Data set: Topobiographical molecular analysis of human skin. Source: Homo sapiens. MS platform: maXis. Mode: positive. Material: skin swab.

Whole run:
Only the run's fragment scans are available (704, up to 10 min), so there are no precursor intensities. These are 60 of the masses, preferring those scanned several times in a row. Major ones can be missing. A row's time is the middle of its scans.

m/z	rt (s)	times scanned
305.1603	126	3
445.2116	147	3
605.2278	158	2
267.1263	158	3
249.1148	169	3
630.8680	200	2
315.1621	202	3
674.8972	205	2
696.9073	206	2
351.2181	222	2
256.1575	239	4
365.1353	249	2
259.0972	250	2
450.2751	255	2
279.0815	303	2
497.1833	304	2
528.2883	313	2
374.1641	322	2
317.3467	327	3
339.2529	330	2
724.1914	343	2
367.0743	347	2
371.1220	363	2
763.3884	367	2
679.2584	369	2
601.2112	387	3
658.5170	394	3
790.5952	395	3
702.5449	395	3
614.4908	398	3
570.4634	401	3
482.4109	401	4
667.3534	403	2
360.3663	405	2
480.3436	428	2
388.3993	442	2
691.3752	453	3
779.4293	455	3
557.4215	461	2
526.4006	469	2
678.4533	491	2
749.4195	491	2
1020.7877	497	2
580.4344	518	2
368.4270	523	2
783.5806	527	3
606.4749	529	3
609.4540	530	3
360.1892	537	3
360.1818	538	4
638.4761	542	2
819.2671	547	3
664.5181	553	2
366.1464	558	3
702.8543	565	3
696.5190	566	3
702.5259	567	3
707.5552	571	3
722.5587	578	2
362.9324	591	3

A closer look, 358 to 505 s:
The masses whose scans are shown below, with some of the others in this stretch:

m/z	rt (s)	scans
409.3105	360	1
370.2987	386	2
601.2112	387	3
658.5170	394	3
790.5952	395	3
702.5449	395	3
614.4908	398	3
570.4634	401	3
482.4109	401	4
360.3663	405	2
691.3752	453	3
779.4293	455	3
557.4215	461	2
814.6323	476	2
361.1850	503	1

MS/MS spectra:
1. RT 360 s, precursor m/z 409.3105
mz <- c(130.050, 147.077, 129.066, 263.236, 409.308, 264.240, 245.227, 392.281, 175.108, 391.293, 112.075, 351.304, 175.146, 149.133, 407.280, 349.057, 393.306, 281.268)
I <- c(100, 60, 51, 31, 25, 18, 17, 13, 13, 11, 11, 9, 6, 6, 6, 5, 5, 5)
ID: C23H41N2O4+; most likely C23H40N2O4 as [M+H]+. No structure assigned. Class: Carboxylic acids and derivatives.
Peak assignments:
409.308 precursor
392.281 C23H38NO4+ (loss of NH3)
391.293 C23H39N2O3+ (loss of H2O)
263.236 C18H31O+ (loss of C5H10N2O3)
245.227 C18H29+ (loss of C5H12N2O4)
175.146 C13H19+
175.108 C7H15N2O3+
149.133 C11H17+
147.077 C5H11N2O3+
130.050 C5H8NO3+
129.066 C5H9N2O2+
112.075 C6H10NO+

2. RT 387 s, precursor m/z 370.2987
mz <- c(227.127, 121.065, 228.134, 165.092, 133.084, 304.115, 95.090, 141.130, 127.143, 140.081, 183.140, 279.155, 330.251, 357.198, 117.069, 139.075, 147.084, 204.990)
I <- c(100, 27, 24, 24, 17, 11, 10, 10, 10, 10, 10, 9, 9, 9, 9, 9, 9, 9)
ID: Ion formula probably C21H40NO4+.
Peak assignments:
227.127 C12H19O4+ (loss of C9H21N)
165.092 C10H13O2+
139.075 C8H11O2+
121.065 C8H9O+
117.069 C9H9+

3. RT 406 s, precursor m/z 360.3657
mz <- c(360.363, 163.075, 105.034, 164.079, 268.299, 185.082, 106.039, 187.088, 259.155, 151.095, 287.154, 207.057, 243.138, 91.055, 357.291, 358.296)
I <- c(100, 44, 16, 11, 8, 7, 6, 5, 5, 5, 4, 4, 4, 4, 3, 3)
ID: Ion formula C25H46N+; adduct and structure open.

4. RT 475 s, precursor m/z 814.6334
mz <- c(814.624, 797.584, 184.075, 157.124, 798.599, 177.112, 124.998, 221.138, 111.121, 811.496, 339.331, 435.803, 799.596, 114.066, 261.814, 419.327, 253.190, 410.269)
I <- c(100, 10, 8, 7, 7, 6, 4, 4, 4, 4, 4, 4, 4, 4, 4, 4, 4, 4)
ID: Ion formula probably C46H89NO8P+.

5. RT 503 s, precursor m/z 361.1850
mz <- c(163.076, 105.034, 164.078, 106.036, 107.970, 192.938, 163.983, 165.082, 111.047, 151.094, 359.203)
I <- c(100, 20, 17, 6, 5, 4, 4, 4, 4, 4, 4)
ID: Ion formula probably C20H26NO5+. What was isolated is the M+1 isotope of that ion.

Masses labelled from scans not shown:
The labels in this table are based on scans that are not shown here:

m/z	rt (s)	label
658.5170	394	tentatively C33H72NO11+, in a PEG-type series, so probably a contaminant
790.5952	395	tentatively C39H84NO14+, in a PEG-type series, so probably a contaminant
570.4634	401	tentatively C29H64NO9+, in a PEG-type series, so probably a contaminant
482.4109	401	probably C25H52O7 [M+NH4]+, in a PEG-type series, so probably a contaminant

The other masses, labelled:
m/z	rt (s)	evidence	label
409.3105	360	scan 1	probably C23H40N2O4 [M+H]+
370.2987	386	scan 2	tentatively C21H40NO4+
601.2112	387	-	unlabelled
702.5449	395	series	likely a PEG-type polymer or detergent, one of a series with steps of C2H4O
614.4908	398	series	likely a PEG-type polymer or detergent, one of a series with steps of C2H4O
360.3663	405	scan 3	probably C25H46N+
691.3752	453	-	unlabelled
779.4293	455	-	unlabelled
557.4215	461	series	likely a PEG-type polymer or detergent, one of a series with steps of C2H4O
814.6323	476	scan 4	tentatively C46H89NO8P+
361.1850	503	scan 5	perhaps an isotope peak of C20H26NO5+